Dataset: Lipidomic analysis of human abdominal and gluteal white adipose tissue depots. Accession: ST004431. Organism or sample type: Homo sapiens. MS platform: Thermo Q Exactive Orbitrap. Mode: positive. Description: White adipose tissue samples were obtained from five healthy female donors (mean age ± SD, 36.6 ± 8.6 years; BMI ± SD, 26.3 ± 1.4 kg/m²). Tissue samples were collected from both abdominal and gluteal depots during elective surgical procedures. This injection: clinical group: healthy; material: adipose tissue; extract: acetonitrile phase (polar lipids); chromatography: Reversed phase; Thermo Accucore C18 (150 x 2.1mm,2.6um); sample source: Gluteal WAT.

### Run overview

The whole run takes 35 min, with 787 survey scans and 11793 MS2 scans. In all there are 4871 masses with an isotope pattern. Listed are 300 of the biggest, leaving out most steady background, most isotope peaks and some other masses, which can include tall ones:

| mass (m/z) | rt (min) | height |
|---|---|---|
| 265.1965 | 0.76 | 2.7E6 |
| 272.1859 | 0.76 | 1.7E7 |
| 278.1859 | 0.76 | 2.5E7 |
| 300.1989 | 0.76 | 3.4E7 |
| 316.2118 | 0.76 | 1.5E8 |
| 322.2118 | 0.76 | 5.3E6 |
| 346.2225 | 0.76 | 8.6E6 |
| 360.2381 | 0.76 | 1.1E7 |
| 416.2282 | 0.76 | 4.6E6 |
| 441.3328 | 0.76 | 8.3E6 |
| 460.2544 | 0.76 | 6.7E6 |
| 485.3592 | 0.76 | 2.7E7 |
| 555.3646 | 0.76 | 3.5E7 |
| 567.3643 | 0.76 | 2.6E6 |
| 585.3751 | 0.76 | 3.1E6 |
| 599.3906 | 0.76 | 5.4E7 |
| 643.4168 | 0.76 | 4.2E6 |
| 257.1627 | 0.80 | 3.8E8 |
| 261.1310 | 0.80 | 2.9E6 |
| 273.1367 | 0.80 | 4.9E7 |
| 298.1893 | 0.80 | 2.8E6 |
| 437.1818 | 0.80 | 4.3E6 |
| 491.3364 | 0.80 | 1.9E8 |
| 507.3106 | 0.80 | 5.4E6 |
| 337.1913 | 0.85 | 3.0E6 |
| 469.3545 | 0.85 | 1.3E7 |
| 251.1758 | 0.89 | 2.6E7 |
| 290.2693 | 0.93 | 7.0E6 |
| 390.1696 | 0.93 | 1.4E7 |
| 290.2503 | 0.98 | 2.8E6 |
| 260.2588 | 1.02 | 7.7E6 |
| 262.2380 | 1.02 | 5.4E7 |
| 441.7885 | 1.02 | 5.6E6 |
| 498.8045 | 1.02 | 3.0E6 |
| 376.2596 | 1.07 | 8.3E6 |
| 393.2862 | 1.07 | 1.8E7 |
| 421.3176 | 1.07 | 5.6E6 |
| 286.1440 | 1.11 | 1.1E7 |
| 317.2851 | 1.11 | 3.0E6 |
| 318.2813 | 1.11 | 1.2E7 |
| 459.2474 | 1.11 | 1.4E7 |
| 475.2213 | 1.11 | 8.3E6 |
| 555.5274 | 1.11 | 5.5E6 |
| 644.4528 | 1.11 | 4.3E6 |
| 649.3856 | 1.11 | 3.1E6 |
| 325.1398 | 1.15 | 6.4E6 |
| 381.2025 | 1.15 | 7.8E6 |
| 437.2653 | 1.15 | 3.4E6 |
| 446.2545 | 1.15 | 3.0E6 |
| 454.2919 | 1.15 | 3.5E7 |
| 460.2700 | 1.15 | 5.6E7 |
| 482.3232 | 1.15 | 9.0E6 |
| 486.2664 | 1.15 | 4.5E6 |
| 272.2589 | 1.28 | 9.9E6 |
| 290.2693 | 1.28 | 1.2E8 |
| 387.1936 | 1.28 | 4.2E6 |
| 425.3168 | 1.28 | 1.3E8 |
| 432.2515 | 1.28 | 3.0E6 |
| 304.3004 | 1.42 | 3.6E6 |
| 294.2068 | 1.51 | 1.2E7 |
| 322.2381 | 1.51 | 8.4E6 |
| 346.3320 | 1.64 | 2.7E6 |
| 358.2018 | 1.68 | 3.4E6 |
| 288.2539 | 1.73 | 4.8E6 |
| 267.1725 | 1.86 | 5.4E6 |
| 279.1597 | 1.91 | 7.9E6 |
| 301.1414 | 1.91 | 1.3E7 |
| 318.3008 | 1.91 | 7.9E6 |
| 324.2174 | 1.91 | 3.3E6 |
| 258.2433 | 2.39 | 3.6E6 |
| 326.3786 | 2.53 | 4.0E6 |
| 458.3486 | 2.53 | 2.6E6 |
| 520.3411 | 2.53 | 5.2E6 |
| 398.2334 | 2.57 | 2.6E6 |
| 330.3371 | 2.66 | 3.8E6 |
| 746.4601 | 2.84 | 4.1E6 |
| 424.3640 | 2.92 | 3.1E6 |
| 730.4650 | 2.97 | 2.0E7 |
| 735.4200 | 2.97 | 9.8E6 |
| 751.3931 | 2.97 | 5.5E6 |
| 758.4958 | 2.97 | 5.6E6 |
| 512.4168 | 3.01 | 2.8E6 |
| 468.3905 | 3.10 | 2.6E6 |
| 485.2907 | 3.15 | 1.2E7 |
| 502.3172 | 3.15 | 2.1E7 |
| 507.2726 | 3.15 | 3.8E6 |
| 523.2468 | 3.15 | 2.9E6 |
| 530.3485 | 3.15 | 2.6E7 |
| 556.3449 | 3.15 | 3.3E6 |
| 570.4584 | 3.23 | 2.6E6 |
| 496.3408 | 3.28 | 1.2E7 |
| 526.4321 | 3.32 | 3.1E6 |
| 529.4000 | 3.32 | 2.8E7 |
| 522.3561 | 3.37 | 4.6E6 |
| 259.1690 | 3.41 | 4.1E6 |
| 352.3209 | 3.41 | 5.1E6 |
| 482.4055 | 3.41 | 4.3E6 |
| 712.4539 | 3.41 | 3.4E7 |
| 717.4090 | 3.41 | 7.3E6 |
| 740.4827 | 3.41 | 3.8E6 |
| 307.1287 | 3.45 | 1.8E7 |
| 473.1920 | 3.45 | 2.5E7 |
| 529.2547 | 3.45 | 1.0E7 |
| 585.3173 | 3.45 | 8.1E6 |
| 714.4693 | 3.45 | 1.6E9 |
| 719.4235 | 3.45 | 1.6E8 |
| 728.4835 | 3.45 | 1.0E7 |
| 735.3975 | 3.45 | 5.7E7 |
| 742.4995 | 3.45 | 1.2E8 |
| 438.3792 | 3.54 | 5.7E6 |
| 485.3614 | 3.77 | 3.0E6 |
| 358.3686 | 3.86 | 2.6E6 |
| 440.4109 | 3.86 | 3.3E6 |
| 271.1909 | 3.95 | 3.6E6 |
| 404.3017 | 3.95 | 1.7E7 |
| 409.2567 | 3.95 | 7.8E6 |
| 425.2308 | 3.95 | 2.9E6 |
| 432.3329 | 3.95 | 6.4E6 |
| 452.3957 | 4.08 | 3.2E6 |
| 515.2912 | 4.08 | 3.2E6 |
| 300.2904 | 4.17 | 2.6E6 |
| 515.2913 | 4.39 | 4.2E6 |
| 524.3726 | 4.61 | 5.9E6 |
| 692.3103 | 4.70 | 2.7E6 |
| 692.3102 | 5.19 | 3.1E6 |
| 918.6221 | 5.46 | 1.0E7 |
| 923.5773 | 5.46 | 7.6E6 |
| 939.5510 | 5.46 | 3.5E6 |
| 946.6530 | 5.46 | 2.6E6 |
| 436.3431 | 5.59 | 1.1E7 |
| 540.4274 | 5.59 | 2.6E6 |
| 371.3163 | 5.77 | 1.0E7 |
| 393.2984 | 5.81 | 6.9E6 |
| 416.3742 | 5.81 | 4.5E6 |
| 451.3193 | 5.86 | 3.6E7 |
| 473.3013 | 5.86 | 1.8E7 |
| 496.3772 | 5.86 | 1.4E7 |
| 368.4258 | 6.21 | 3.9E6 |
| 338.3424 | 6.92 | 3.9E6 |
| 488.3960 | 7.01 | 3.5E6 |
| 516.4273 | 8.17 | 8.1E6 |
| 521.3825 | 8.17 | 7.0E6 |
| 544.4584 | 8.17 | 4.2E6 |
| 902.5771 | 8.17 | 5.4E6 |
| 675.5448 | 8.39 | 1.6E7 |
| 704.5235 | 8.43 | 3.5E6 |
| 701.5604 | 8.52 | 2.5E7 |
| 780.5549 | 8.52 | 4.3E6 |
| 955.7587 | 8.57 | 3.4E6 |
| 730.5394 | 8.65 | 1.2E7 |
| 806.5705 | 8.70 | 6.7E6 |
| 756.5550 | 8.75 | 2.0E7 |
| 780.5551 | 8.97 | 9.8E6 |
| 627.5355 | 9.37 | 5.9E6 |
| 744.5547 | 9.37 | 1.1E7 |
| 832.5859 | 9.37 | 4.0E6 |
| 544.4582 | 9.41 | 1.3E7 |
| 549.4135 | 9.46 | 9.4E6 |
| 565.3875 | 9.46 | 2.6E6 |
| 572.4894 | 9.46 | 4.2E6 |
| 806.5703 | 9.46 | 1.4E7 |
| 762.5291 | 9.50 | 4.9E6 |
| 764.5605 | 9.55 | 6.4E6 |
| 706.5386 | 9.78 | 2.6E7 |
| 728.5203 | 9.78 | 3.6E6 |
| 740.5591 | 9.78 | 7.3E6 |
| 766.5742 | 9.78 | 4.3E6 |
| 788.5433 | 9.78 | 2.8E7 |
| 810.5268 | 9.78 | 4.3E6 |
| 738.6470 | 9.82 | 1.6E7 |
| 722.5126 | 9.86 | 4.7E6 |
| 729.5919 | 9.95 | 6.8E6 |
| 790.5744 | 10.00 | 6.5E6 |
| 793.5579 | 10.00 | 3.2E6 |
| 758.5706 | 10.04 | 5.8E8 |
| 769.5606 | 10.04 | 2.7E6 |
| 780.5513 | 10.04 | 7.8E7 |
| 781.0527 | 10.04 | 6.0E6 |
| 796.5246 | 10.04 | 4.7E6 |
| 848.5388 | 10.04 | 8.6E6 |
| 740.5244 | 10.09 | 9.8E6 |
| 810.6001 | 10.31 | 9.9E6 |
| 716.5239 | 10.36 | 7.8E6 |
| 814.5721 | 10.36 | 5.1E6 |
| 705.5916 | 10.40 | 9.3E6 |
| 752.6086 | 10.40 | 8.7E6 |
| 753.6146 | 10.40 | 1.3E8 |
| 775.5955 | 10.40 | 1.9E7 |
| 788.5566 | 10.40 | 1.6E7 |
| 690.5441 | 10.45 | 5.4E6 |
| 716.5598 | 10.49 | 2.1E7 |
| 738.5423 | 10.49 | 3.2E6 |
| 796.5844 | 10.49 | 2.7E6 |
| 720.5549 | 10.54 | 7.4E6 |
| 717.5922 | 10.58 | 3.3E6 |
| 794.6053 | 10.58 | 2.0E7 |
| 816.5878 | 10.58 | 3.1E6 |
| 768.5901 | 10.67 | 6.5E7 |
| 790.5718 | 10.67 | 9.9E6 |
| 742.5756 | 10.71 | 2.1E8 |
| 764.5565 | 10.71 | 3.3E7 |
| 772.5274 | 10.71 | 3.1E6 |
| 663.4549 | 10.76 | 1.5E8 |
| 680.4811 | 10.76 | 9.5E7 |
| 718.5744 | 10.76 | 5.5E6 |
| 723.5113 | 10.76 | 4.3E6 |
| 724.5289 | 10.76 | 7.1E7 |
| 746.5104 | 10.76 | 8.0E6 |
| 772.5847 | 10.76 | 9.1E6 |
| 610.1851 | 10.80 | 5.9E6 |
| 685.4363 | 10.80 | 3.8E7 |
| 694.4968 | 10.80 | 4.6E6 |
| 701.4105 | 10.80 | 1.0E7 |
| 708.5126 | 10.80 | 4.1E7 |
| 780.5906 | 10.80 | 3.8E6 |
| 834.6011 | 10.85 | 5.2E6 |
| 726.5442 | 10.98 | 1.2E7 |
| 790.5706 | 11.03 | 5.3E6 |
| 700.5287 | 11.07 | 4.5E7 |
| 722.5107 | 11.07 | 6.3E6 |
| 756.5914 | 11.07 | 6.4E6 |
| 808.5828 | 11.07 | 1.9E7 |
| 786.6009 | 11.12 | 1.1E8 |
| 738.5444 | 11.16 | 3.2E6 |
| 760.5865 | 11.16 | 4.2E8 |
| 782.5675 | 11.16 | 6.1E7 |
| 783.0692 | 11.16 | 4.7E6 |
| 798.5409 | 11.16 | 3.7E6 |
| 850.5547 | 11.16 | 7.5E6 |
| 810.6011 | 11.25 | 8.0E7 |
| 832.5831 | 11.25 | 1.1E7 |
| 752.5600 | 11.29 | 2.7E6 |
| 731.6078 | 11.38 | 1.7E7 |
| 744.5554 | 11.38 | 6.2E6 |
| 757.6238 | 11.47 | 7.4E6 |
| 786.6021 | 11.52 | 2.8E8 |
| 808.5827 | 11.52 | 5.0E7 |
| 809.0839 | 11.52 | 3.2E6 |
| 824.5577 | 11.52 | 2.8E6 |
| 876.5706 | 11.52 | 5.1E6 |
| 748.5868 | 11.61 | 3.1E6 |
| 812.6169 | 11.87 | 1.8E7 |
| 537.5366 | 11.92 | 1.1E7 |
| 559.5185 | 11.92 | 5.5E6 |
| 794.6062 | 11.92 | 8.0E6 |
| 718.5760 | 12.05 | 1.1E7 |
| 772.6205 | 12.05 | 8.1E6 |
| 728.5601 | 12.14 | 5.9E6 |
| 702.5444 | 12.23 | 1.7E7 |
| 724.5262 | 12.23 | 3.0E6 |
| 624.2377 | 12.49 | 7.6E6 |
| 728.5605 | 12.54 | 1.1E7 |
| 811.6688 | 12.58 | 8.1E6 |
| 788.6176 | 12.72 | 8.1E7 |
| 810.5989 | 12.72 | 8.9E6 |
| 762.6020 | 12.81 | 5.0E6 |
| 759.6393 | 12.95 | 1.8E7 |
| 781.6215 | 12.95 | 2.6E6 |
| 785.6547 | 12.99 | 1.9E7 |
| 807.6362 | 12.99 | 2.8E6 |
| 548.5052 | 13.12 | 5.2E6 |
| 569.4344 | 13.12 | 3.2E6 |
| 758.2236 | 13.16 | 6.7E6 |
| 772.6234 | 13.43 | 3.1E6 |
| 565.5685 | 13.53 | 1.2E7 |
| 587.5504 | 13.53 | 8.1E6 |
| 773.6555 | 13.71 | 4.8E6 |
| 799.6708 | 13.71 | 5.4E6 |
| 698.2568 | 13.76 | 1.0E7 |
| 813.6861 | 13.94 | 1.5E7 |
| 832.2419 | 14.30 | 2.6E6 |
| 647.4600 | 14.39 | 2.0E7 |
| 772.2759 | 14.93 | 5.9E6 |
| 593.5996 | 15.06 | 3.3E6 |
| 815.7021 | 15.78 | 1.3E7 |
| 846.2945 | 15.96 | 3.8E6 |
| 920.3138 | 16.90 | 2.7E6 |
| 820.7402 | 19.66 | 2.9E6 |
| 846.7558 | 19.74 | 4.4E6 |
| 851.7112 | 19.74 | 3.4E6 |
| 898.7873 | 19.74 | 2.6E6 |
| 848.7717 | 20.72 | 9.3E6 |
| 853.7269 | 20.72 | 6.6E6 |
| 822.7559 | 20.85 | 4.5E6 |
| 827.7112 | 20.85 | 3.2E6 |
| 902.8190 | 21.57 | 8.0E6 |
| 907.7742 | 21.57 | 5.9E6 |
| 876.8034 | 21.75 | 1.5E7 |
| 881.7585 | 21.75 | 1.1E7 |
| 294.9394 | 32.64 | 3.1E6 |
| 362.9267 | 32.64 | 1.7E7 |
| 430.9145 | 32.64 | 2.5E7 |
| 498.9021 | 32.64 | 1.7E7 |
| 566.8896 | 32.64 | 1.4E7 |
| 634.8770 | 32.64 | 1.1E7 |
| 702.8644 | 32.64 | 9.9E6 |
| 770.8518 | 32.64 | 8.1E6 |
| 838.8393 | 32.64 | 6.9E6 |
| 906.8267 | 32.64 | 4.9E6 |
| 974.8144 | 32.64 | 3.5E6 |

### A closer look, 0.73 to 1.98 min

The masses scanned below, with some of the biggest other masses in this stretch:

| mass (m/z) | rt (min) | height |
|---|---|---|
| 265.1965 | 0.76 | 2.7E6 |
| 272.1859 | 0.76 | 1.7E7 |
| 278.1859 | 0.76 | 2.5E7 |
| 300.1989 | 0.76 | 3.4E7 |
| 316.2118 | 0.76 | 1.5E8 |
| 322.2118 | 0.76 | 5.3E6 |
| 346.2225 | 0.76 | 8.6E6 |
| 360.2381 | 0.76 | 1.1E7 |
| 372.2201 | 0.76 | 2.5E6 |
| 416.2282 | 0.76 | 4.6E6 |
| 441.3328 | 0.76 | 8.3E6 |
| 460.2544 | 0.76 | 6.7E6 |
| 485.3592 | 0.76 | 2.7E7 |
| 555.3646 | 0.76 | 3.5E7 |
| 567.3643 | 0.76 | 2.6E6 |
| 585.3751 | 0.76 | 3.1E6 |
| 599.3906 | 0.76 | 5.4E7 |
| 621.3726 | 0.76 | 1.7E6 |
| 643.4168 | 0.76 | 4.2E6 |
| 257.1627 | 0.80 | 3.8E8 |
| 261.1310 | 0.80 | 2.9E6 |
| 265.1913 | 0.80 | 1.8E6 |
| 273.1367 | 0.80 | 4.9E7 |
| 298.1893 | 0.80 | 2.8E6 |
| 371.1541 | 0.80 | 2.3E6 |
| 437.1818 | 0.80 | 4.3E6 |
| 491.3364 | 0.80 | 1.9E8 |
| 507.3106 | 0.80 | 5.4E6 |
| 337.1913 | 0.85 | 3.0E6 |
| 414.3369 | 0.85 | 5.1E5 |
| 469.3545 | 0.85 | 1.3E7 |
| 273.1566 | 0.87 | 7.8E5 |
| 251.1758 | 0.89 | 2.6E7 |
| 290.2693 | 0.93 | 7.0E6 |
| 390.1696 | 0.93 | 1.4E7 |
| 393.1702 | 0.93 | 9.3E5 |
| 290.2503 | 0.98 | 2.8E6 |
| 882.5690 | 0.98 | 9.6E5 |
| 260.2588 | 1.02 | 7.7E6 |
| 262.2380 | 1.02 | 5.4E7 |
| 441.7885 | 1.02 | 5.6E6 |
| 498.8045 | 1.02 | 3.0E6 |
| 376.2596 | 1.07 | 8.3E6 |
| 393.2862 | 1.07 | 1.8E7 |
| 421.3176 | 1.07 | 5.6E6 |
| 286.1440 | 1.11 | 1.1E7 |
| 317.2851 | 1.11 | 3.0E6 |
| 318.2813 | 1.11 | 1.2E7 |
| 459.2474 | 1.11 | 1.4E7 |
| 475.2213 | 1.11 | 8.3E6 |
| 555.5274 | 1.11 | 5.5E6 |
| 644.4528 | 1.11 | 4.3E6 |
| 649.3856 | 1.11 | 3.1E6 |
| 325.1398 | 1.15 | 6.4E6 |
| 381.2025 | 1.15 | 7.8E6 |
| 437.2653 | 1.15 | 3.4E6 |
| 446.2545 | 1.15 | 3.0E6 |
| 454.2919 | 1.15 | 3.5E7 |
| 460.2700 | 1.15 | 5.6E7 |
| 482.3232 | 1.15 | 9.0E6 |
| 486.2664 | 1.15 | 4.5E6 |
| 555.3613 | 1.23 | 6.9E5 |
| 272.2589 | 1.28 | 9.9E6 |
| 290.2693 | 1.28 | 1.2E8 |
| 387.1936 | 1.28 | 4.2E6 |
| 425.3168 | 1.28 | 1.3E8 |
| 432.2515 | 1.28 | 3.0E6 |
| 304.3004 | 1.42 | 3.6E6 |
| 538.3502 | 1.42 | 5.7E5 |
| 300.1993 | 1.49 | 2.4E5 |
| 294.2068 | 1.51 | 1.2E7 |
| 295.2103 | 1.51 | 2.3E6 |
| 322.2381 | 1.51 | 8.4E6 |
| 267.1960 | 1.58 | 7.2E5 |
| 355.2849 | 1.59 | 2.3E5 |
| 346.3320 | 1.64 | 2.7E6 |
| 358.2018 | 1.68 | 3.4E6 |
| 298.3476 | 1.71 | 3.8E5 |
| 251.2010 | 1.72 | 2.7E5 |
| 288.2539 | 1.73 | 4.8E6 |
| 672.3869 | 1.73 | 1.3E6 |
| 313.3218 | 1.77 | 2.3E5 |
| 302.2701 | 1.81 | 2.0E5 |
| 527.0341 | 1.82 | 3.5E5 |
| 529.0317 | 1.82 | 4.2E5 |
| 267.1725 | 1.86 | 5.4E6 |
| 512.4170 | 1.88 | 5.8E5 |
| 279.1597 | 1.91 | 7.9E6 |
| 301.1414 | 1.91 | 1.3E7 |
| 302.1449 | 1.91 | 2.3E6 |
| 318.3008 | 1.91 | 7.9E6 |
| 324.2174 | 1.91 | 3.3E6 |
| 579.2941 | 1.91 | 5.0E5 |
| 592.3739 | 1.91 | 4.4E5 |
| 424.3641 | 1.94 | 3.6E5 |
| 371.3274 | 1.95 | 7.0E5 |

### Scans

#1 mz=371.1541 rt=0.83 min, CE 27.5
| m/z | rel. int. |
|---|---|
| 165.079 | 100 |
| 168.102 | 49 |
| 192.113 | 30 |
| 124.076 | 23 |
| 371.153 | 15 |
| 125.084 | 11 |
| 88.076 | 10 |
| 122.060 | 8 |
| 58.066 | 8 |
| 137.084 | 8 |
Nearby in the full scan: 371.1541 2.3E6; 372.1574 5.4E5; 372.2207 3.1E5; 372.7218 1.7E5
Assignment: Ranked ion formulas (unconfirmed): C19H23N4O2S+ 0.45. Small ions: 124.076 C7H10NO+, 122.060 C7H8NO+, 88.076 C4H10NO+.

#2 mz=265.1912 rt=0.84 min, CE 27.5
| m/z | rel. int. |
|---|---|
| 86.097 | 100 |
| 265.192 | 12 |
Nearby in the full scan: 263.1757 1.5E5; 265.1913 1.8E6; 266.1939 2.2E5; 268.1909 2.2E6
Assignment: Tentative composition C15H25N2O2+. Another ion of the same compound would help confirm this. (p = 0.82).
Peak assignments:
86.097: C5H12N+
265.192: precursor

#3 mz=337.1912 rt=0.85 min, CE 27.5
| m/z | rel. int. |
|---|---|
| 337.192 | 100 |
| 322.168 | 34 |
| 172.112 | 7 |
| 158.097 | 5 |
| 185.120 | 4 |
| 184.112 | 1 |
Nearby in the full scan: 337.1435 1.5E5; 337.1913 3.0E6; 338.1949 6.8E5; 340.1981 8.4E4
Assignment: Tentative composition C21H25N2O2+. (p = 0.79).
Peak assignments:
158.097: C11H12N+
172.112: C12H14N+
184.112: C13H14N+
185.120: C13H15N+•
322.168: C20H22N2O2+•
337.192: precursor

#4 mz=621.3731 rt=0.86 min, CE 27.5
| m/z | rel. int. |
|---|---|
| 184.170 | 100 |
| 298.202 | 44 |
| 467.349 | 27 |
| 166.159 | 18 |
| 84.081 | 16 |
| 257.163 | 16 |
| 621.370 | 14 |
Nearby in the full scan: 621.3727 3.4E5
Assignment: Ranked ion formulas (unconfirmed): C31H54N2NaO9+ 0.11. Small ions: 166.159 C11H20N+, 84.081 C5H10N+. Often a marker: 84.081 (lysine or pipecolate immonium); isomers are possible.

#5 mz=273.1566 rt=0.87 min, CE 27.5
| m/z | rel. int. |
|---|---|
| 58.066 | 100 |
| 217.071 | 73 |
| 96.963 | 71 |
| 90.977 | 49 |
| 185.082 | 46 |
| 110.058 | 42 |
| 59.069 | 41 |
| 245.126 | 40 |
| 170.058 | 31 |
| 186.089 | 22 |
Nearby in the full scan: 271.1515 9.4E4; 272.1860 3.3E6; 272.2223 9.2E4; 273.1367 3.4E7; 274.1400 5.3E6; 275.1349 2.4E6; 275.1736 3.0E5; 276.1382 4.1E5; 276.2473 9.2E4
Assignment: Losses from the precursor: C2H4 to 245.126. The spectrum may be mixed.

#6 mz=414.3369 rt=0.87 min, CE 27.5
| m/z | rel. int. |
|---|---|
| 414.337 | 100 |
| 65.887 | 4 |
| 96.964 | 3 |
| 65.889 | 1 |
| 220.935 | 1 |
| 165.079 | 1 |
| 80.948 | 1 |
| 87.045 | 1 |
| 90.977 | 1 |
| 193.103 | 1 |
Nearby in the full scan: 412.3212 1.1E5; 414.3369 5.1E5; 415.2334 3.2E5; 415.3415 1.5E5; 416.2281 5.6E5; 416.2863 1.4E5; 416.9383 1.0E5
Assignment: Small ions: 87.045 C4H7O2+.

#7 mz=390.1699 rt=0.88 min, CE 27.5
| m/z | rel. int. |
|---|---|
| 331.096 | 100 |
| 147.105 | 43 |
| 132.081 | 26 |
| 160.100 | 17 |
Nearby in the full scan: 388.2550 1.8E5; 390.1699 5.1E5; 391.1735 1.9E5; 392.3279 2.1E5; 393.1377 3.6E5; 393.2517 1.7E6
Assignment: Tentatively CCN(CC[N+](C)(C)C)c1ccc(N=Nc2ccc([N+](=O)[O-])cc2Cl)cc1 (C19H25ClN5O2, [M]+). (p = 0.70). Class: Benzene and substituted derivatives.
Peak assignments:
132.081: C9H10N+
147.105: C10H13N+•
160.100: C10H12N2+•
331.096: C16H16ClN4O2+ (C3H9N lost)
Possible structures for C19H25ClN5O2 [M]+ (probability):
CCN(CC[N+](C)(C)C)c1ccc(N=Nc2ccc([N+](=O)[O-])cc2Cl)cc1, p=70%
not listed, p=30%

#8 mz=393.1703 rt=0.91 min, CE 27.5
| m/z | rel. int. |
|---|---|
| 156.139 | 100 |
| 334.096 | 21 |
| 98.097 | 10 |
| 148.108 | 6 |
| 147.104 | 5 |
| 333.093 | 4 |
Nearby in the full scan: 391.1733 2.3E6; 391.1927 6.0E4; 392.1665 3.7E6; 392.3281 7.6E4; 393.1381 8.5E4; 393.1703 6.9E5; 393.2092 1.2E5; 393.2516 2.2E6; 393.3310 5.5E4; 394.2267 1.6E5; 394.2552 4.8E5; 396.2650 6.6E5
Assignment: Small ions: 156.139 C9H18NO+, 98.097 C6H12N+. The spectrum may be mixed.

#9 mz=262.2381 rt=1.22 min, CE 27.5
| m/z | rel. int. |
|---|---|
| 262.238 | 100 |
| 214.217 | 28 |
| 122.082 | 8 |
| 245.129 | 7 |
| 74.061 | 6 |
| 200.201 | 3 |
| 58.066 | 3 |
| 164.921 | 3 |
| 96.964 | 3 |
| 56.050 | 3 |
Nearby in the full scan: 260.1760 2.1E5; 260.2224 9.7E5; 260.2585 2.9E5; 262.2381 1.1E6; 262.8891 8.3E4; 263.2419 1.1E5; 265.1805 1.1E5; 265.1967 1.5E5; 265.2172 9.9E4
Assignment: Tentatively N,N-bis(2-hydroxyethyl)decan-1-amine oxide, CCCCCCCCCC[N+]([O-])(CCO)CCO or a related isomer (C14H31NO3, [M+H]+). (p = 0.61).
Peak assignments:
56.050: C3H6N+
58.066: C3H8N+
74.061: C3H8NO+
122.082: C4H12NO3+
200.201: C12H26NO+ (C2H6O2 lost)
214.217: C13H28NO+ (CH4O2 lost)
262.238: precursor

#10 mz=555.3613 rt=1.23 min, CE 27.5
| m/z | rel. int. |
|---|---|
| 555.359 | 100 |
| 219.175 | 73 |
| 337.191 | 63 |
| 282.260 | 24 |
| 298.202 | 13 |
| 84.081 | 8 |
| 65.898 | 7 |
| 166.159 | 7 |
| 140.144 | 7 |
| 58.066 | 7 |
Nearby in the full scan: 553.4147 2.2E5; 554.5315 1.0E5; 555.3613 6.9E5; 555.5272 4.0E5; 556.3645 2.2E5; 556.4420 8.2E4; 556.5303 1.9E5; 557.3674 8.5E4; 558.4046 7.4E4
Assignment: Small ions: 166.159 C11H20N+, 140.144 C9H18N+, 84.081 C5H10N+.

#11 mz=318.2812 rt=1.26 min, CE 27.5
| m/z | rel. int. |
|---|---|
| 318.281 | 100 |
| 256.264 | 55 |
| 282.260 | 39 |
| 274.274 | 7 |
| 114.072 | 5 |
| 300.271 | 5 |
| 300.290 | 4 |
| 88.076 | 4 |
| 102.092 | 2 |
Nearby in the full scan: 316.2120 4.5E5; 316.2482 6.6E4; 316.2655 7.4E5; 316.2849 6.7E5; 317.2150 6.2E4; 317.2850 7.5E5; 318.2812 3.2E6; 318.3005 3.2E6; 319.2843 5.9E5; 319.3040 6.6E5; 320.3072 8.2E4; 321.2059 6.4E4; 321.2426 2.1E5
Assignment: Ranked ion formulas (unconfirmed): C18H37FNO2+ 0.15. Losses from the precursor: 2 H2O to 282.260. Small ions: 88.076 C4H10NO+. The spectrum may be mixed.

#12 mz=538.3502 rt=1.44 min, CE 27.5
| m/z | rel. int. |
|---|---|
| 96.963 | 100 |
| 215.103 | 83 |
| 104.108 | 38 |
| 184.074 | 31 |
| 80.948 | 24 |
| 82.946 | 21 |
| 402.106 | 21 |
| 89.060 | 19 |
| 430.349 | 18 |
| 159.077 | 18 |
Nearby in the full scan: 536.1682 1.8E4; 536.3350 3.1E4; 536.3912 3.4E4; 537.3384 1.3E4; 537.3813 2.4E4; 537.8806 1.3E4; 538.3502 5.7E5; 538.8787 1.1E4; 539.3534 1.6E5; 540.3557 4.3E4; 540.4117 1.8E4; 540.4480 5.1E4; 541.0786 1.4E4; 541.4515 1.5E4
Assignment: Small ions: 159.077 C6H11N2O3+, 104.108 C5H14NO+, 89.060 C4H9O2+. Often a marker: 104.108 (choline), 89.060 (polyethylene glycol unit); isomers are possible.

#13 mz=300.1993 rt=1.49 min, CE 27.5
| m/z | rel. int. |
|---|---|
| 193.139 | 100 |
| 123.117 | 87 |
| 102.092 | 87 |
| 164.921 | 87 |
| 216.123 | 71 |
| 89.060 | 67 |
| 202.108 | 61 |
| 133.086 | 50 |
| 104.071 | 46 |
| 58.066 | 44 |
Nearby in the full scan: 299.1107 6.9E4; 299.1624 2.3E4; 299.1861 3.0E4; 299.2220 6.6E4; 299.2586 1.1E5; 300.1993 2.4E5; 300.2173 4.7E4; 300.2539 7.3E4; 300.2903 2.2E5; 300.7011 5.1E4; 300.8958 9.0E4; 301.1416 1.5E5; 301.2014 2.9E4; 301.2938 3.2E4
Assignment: Small ions: 123.117 C9H15+, 104.071 C4H10NO2+, 102.092 C5H12NO+, 89.060 C4H9O2+. Often a marker: 89.060 (polyethylene glycol unit); isomers are possible. The spectrum may be mixed.

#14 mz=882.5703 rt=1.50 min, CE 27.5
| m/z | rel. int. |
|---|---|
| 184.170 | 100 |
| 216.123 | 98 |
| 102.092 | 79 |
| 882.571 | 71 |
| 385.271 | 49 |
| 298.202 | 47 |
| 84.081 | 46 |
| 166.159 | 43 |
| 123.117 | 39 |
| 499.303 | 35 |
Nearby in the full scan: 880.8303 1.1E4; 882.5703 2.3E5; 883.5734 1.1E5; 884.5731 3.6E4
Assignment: Small ions: 166.159 C11H20N+, 123.117 C9H15+, 102.092 C5H12NO+, 84.081 C5H10N+. Often a marker: 84.081 (lysine or pipecolate immonium); isomers are possible.

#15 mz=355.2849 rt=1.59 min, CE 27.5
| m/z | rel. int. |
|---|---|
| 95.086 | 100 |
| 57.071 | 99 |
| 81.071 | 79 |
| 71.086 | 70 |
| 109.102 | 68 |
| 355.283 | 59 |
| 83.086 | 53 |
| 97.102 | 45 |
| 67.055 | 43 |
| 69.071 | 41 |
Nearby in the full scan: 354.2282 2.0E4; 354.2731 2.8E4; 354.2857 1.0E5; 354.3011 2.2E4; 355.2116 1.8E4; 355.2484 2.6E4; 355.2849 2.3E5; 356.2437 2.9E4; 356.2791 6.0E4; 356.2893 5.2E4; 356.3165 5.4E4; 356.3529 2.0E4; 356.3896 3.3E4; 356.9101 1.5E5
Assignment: Small ions: 109.102 C8H13+, 97.102 C7H13+, 95.086 C7H11+, 83.086 C6H11+, 81.071 C6H9+, 71.086 C5H11+, 69.071 C5H9+.

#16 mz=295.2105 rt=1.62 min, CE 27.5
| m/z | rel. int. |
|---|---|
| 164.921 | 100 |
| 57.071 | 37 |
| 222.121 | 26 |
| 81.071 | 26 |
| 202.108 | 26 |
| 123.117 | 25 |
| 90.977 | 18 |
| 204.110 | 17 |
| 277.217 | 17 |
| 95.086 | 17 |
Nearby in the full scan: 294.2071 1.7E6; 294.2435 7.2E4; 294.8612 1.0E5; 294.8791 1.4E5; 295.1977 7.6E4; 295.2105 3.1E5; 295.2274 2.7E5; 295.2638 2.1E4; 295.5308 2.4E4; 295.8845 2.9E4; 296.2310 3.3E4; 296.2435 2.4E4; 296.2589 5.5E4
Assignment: Composition C17H28NO3+; not identified further. What was isolated is the M+1 isotope of that ion. The spectrum may be mixed.

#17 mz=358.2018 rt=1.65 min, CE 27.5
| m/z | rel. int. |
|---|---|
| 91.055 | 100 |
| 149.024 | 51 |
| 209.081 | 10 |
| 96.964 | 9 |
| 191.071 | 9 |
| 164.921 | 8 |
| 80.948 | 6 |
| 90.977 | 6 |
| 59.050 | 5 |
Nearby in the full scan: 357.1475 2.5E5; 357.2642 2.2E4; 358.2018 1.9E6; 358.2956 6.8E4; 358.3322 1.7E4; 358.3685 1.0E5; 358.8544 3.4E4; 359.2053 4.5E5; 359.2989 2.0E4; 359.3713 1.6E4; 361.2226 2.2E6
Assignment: Ion C21H28NO4+, likely [M+NH4]+ of C21H24O4; structure open. (p = 0.95).
Peak assignments:
59.050: C3H7O+
91.055: C7H7+
149.024: C8H5O3+
191.071: C11H11O3+
209.081: C11H13O4+
Possible structures for C21H24O4 [M+NH4]+ (probability):
1-O-butyl 2-O-(1-phenylpropyl) benzene-1,2-dicarboxylate, CCCCOC(=O)c1ccccc1C(=O)OC(CC)c1ccccc1, p=11%
1-O-butyl 2-O-(3-phenylpropyl) benzene-1,2-dicarboxylate, CCCCOC(=O)c1ccccc1C(=O)OCCCc1ccccc1, p=6%
1-O-butyl 3-O-(3-phenylpropyl) benzene-1,3-dicarboxylate, CCCCOC(=O)c1cccc(C(=O)OCCCc2ccccc2)c1, p=3%
not listed, p=80%

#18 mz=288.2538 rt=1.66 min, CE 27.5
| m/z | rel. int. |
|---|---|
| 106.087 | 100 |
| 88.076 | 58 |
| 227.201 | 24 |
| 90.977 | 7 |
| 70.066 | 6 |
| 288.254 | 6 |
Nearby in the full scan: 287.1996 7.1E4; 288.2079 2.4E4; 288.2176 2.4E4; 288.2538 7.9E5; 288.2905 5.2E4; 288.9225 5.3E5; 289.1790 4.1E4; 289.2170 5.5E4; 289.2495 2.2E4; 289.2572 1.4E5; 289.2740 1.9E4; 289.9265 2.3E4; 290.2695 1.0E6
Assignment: Level 2: Lauryl diethanolamide | C16H33NO3 | [M+H]+ | CCCCCCCCCCCC(=O)N(CCO)CCO Chain isomers are possible.
Peak assignments:
70.066: C4H8N+
88.076: C4H10NO+
106.087: C4H12NO2+
227.201: C14H27O2+ (C2H7NO lost)
288.254: precursor

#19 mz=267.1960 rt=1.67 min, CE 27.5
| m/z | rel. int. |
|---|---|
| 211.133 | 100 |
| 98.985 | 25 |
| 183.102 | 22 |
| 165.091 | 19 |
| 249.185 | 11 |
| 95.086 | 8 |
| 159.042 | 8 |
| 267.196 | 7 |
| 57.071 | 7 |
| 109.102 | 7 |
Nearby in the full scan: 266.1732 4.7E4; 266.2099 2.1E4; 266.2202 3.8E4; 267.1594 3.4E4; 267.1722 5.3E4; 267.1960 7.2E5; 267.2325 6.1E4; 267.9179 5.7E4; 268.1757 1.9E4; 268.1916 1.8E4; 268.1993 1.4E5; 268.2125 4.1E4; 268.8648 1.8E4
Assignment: Composition C16H27O3+; not identified further. (p = 0.99).
Peak assignments:
57.071: C4H9+
95.086: C7H11+
109.102: C8H13+
165.091: C10H13O2+
183.102: C10H15O3+ (C6H12 lost)
211.133: C12H19O3+ (C4H8 lost)
249.185: C16H25O2+ (H2O lost)
267.196: precursor

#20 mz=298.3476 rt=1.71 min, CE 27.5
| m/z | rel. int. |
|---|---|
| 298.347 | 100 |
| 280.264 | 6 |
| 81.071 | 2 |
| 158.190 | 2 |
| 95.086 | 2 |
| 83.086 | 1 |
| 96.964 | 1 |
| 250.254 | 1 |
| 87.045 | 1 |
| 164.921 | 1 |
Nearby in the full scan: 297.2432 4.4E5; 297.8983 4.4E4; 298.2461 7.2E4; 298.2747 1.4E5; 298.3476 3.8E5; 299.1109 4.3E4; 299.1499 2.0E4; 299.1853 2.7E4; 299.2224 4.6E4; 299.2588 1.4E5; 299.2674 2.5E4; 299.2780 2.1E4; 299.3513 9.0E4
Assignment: Tentative composition C20H44N+. This scan alone may not settle the call.

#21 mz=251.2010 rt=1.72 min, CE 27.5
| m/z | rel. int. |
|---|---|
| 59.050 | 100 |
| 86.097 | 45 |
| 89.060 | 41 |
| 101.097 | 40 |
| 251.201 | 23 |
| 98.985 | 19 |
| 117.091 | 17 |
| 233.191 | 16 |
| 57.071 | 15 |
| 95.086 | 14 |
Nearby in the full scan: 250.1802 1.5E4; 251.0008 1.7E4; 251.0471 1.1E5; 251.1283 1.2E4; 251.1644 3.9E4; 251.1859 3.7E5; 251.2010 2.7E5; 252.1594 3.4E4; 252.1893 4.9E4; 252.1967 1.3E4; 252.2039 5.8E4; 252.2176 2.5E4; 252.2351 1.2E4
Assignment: Small ions: 117.091 C6H13O2+, 101.097 C6H13O+, 95.086 C7H11+, 89.060 C4H9O2+, 86.097 C5H12N+. Often a marker: 89.060 (polyethylene glycol unit), 86.097 (leucine or isoleucine immonium); isomers are possible. The spectrum may be mixed.

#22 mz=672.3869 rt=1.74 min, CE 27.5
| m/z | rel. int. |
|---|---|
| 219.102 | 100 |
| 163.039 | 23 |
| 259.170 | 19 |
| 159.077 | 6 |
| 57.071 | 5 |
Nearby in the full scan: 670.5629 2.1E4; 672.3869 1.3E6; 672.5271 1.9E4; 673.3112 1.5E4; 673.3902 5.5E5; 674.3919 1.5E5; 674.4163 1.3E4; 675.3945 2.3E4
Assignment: Ranked ion formulas (unconfirmed): C36H54N3O9+ 0.37. Small ions: 159.077 C6H11N2O3+.

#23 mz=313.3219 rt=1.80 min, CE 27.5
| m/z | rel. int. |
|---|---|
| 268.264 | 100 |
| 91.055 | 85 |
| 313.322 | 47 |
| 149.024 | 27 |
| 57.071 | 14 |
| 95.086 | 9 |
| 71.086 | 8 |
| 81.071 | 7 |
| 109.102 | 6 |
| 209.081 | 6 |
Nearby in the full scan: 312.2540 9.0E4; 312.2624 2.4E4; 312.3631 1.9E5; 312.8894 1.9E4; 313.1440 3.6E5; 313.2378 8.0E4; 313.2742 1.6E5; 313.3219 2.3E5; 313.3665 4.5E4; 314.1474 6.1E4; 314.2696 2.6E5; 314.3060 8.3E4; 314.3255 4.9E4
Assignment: Likely N-[3-(dimethylamino)propyl]tetradecanamide, CCCCCCCCCCCCCC(=O)NCCCN(C)C or a close isomer (C19H40N2O, [M+H]+). (p = 0.71) The spectrum may be mixed.
Peak assignments:
57.071: C4H9+
71.086: C5H11+
81.071: C6H9+
91.055: C7H7+
95.086: C7H11+
109.102: C8H13+
268.264: C17H34NO+ (C2H7N lost)
313.322: precursor

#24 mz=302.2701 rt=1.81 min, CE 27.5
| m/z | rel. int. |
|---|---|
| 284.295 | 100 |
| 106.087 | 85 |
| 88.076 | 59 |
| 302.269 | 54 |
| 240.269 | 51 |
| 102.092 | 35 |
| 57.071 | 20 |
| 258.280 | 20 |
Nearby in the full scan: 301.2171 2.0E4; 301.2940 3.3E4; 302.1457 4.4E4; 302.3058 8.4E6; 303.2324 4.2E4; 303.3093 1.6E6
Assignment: Ion C17H36NO3+, likely [M+H]+ of C17H35NO3; structure open. (p = 0.72) The spectrum may be mixed.
Peak assignments:
57.071: C4H9+
88.076: C4H10NO+
102.092: C5H12NO+
106.087: C4H12NO2+
240.269: C16H34N+ (CH2O3 lost)
258.280: C16H36NO+ (CO2 lost)
302.269: precursor

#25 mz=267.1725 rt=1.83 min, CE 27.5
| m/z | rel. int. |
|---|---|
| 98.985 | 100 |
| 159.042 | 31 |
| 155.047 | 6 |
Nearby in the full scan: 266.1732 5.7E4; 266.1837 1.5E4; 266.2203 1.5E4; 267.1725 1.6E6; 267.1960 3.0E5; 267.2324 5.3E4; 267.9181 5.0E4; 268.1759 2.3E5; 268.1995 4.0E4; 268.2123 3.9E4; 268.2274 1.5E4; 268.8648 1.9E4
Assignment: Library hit: Tributyl phosphate; C12H27O4P; [M+H]+; CCCCOP(=O)(OCCCC)OCCCC.
Peak assignments:
98.985: H4O4P+
155.047: C4H12O4P+

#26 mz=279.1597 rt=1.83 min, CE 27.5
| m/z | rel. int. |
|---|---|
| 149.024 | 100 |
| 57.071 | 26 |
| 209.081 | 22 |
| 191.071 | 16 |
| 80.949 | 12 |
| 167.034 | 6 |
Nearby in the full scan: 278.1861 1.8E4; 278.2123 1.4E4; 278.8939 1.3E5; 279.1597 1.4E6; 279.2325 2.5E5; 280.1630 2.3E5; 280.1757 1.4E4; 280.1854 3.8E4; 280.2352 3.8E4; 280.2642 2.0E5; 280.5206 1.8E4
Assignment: Ion C16H23O4+, likely [M+H]+ of C16H22O4; structure open. (p = 0.97).
Peak assignments:
57.071: C4H9+
149.024: C8H5O3+
167.034: C8H7O4+
191.071: C11H11O3+ (C5H12O lost)
209.081: C11H13O4+ (C5H10 lost)
Possible structures for C16H22O4 [M+H]+ (probability):
2-O-pentan-2-yl 1-O-propyl benzene-1,2-dicarboxylate, CCCOC(=O)c1ccccc1C(=O)OC(C)CCC, p=6%
Dibutyl phthalate, CCCCOC(=O)c1ccccc1C(=O)OCCCC, p=4%
Diisobutyl phthalate, CC(C)COC(=O)c1ccccc1C(=O)OCC(C)C, p=3%
not listed, p=87%

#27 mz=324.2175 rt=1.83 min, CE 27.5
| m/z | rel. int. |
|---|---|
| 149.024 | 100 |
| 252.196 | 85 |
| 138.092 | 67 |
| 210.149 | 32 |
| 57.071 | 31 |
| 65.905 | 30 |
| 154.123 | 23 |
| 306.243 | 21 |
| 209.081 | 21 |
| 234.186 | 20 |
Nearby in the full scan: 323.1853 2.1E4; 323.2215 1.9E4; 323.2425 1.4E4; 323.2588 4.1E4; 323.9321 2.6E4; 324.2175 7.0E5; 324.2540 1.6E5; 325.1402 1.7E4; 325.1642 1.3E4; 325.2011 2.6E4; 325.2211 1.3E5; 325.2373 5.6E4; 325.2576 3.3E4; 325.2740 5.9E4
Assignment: Composition C18H30NO4+; not identified further. (p = 0.97).
Peak assignments:
57.071: C4H9+
138.092: C8H12NO+
149.024: C8H5O3+
154.123: C9H16NO+
209.081: C11H13O4+
210.149: C12H20NO2+
234.186: C15H24NO+ (C3H6O3 lost)
252.196: C15H26NO2+ (C3H4O2 lost)
Possible structures (probability):
Dipentyl phthalate, CCCCCOC(=O)c1ccccc1C(=O)OCCCCC as [M+NH4]+, p=23%
O=C(O)CC1(CNC(=O)OC2C=CCCCCC2)CCCCC1 as [M+H]+ (in silico), p=3%
not listed, p=74%

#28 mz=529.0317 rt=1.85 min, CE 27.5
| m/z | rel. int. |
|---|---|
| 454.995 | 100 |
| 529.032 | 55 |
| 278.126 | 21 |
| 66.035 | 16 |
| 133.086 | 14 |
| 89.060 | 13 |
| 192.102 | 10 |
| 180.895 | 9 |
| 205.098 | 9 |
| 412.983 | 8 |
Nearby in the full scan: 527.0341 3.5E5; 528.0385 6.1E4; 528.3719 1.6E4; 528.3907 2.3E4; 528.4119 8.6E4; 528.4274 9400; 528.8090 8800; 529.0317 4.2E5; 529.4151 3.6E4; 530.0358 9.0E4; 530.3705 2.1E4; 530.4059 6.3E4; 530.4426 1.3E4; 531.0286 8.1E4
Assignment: Small ions: 133.086 C6H13O3+, 89.060 C4H9O2+.

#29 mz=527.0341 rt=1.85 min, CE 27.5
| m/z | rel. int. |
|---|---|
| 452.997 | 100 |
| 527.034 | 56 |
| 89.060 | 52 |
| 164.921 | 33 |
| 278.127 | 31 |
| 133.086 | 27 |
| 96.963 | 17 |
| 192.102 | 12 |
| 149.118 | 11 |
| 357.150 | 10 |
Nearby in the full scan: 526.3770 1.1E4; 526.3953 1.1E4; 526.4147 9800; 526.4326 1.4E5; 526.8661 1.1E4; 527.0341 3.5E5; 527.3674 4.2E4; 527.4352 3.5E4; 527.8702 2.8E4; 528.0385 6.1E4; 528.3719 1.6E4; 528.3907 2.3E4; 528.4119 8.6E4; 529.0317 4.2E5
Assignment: Small ions: 149.118 C7H17O3+, 133.086 C6H13O3+, 89.060 C4H9O2+. Often a marker: 133.086 (polyethylene glycol unit), 89.060 (polyethylene glycol unit); isomers are possible.

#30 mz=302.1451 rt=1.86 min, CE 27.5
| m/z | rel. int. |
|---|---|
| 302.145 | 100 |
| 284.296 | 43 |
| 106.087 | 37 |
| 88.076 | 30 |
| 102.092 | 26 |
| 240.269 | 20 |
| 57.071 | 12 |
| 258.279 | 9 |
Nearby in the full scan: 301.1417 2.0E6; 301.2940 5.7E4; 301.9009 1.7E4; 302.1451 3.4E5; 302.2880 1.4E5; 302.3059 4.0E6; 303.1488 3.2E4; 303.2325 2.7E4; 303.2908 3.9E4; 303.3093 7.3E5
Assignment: Tentative composition C16H22NaO4+. What was isolated is the M+1 isotope of that ion. The spectrum may be mixed.

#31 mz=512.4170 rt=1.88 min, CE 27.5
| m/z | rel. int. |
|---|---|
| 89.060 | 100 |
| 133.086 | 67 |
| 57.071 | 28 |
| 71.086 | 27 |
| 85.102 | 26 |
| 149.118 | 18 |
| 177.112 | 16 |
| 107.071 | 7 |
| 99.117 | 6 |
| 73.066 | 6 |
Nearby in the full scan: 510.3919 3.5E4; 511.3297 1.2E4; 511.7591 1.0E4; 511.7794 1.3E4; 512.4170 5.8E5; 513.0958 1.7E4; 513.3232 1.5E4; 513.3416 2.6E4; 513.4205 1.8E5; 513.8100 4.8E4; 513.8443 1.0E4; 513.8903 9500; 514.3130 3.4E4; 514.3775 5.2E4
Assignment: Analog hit: Polidocanol | CCCCCCCCCCCCOCCOCCOCCOCCOCCOCCOCCOCCOCCO | [M+NH4]+ | delta -88.0524 | -C4H8O2. Likely C26H54O8, observed as [M+NH4]+. The scaffold is a hypothesis.
Peak assignments:
57.071: C4H9+
71.086: C5H11+
73.066: C4H9O+
85.102: C6H13+
89.060: C4H9O2+
99.117: C7H15+
107.071: C4H11O3+
133.086: C6H13O3+
177.112: C8H17O4+

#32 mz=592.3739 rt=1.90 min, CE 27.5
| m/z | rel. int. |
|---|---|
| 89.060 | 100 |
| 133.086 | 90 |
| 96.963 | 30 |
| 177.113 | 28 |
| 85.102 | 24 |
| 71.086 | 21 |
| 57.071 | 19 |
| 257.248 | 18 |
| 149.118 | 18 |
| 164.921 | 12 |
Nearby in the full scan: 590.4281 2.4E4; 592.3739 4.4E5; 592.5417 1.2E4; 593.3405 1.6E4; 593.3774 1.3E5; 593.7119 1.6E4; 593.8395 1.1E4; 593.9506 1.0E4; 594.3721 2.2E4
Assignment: Tentatively CCCCCCCCCCCCOCCOCCOCCOCCOCCOCCOCCOS(=O)(=O)O or a related isomer (C26H54O11S, [M+NH4]+). (p = 0.62).
Peak assignments:
57.071: C4H9+
71.086: C5H11+
85.102: C6H13+
89.060: C4H9O2+
133.086: C6H13O3+
149.118: C7H17O3+
177.113: C8H17O4+
257.248: C16H33O2+

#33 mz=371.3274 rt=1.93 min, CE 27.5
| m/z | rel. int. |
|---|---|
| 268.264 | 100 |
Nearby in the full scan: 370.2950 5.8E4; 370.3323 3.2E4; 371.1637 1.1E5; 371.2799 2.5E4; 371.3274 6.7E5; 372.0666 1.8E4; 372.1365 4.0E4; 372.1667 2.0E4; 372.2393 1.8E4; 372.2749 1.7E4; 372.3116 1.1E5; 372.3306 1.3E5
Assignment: Composition C21H43N2O3+; not identified further. (p = 0.98).
Peak assignments:
268.264: C17H34NO+

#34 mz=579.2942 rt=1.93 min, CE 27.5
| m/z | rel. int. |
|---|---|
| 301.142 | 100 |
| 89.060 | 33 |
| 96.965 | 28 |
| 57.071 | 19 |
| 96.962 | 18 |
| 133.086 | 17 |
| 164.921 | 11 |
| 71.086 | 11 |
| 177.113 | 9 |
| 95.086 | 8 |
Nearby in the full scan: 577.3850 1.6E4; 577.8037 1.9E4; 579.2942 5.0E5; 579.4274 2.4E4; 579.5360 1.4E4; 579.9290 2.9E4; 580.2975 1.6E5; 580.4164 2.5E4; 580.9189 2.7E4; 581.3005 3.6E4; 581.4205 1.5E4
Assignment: Appears at about the same time as scan 26, and the two masses fit one molecule, C16H22O4, as [M+H]+ there and [2M+Na]+ here. So this ion is probably C32H44NaO8+.
Peak assignments:
57.071: C4H9+
71.086: C5H11+
95.086: C7H11+
301.142: C16H22NaO4+

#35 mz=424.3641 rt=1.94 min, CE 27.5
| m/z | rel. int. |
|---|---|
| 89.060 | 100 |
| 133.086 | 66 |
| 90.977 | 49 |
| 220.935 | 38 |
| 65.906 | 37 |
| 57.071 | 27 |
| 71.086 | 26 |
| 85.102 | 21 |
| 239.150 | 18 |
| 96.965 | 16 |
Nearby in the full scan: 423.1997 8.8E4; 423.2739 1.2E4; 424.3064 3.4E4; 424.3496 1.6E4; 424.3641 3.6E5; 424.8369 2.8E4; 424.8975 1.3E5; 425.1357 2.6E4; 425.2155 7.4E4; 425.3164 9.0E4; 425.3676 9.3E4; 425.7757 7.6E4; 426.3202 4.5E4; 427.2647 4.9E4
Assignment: Likely Laureth-5, CCCCCCCCCCCCOCCOCCOCCOCCOCCO or a close isomer (C22H46O6, [M+NH4]+). (p = 0.88). Class: Organooxygen compounds.
Peak assignments:
57.071: C4H9+
71.086: C5H11+
85.102: C6H13+
239.150: C10H23O6+
Possible structures for C22H46O6 [M+NH4]+ (probability):
Laureth-5, CCCCCCCCCCCCOCCOCCOCCOCCOCCO, p=30%
CCCCCCCCCCC(C)OCCOCCOCCOCCOCCO, p=11%
not listed, p=59%

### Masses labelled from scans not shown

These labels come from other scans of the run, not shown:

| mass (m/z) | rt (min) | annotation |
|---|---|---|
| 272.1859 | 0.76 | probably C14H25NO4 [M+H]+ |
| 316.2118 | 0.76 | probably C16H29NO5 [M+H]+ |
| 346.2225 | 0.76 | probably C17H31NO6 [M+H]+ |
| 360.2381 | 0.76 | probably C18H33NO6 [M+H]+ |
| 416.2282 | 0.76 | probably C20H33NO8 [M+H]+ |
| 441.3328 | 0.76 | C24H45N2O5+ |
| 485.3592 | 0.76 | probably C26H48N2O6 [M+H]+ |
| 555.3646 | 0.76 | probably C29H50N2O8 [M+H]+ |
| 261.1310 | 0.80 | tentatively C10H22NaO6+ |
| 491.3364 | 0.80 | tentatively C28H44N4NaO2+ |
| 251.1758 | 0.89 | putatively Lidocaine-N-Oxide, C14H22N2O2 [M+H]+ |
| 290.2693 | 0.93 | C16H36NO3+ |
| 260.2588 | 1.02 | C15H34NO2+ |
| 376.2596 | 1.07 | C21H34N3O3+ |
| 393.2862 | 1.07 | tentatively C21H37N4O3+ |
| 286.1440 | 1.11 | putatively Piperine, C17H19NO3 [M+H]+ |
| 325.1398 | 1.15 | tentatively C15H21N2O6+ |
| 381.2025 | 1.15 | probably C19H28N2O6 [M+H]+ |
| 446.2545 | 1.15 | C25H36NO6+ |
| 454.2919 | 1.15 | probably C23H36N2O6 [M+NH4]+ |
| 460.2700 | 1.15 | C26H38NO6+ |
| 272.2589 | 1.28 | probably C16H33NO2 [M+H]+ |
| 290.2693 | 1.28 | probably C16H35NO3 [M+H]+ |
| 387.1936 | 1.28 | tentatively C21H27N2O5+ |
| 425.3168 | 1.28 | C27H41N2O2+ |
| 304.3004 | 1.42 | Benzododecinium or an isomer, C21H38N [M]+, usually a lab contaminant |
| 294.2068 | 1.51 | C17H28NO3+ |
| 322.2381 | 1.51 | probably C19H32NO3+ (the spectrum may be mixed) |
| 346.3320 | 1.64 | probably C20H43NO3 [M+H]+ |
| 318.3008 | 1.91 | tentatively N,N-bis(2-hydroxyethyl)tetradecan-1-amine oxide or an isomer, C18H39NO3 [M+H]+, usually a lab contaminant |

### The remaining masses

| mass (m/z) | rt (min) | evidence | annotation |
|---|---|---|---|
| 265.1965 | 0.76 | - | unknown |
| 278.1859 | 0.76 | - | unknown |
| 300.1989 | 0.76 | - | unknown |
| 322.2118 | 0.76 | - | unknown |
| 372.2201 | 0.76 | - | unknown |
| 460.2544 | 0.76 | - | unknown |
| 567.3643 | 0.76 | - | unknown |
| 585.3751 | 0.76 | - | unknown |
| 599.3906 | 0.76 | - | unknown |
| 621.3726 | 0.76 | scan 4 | unknown |
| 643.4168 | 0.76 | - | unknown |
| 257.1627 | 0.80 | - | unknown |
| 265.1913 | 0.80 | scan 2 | tentatively C15H25N2O2+ |
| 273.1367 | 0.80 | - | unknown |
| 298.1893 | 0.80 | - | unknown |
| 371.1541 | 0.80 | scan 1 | unknown |
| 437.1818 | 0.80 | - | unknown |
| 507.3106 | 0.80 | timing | probably [M+K]+ of the molecule that gives 491.3364 (tentatively C28H44N4O2) |
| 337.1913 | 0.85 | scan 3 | tentatively C21H25N2O2+ |
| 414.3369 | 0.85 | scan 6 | unknown |
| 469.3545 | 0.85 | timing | probably [M+H]+ of the molecule that gives 491.3364 (tentatively C28H44N4O2) |
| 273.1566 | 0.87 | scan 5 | unknown |
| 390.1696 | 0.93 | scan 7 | tentatively CCN(CC[N+](C)(C)C)c1ccc(N=Nc2ccc([N+](=O)[O-])cc2Cl)cc1, C19H25ClN5O2 [M]+, usually a lab contaminant |
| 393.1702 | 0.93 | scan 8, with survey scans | probably an isotope peak of 390.1696 |
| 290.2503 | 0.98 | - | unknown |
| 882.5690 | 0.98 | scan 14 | unknown |
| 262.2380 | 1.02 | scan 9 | tentatively N,N-bis(2-hydroxyethyl)decan-1-amine oxide or an isomer, C14H31NO3 [M+H]+, usually a lab contaminant |
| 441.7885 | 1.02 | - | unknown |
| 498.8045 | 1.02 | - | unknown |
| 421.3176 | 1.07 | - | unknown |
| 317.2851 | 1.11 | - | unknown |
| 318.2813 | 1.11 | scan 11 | unknown |
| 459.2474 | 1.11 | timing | probably [M+Na]+ of the molecule that gives 454.2919 (C23H36N2O6) |
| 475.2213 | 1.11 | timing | probably [M+K]+ of the molecule that gives 454.2919 (C23H36N2O6) |
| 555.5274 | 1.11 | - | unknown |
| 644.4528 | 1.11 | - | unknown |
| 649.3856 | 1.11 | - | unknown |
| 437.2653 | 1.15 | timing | probably [M+H]+ of the molecule that gives 454.2919 (C23H36N2O6) |
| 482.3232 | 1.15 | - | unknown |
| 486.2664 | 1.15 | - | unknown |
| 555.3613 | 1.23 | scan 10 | unknown |
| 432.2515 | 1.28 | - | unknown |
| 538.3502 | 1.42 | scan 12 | unknown |
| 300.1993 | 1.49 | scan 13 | unknown |
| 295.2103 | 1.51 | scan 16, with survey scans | probably an isotope peak of 294.2068 |
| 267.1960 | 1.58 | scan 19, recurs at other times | C16H27O3+ (perhaps background, or a peak's tail) |
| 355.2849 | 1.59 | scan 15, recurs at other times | unknown (perhaps background, or a peak's tail) |
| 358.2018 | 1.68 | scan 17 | probably C21H24O4 [M+NH4]+ |
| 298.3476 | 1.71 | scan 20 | tentatively C20H44N+ |
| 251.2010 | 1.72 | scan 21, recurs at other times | unknown (perhaps background, or a peak's tail) |
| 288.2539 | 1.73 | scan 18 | putatively Lauryl diethanolamide or an isomer, C16H33NO3 [M+H]+, usually a lab contaminant |
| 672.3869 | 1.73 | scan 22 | unknown |
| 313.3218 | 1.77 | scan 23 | likely N-[3-(dimethylamino)propyl]tetradecanamide or an isomer, C19H40N2O [M+H]+ (the spectrum may be mixed), usually a lab contaminant |
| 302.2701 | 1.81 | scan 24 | probably C17H35NO3 [M+H]+ (the spectrum may be mixed) |
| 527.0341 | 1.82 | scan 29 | unknown |
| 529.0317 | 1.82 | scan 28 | unknown |
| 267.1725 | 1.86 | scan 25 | putatively Tributyl phosphate, C12H27O4P [M+H]+, usually a lab contaminant |
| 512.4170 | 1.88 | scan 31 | probably C26H54O8 [M+NH4]+ |
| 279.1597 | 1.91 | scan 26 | probably C16H22O4 [M+H]+ |
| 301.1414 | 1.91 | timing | probably [M+Na]+ of the molecule that gives 279.1597 (C16H22O4) |
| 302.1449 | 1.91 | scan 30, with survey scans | probably an isotope peak of 301.1414 |
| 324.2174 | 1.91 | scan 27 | C18H30NO4+ |
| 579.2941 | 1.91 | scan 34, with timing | probably [2M+Na]+ of the molecule that gives 279.1597 (C16H22O4) |
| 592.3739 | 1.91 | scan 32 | tentatively CCCCCCCCCCCCOCCOCCOCCOCCOCCOCCOCCOS(=O)(=O)O or an isomer, C26H54O11S [M+NH4]+, usually a lab contaminant |
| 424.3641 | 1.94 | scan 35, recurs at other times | likely Laureth-5 or an isomer, C22H46O6 [M+NH4]+, usually a lab contaminant (perhaps background, or a peak's tail) |
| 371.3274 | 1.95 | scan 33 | C21H43N2O3+ |

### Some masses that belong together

- At 0.80 min, 3 masses probably come from one molecule, C28H44N4O2: 491.3364 [M+Na]+, 469.3545 [M+H]+ and 507.3106 [M+K]+.
- At 1.15 min, 4 masses probably come from one molecule, C23H36N2O6: 454.2919 [M+NH4]+, 437.2653 [M+H]+, 459.2474 [M+Na]+ and 475.2213 [M+K]+.
- At 1.91 min, 3 masses probably come from one molecule, C16H22O4: 279.1597 [M+H]+, 301.1414 [M+Na]+ and 579.2941 [2M+Na]+.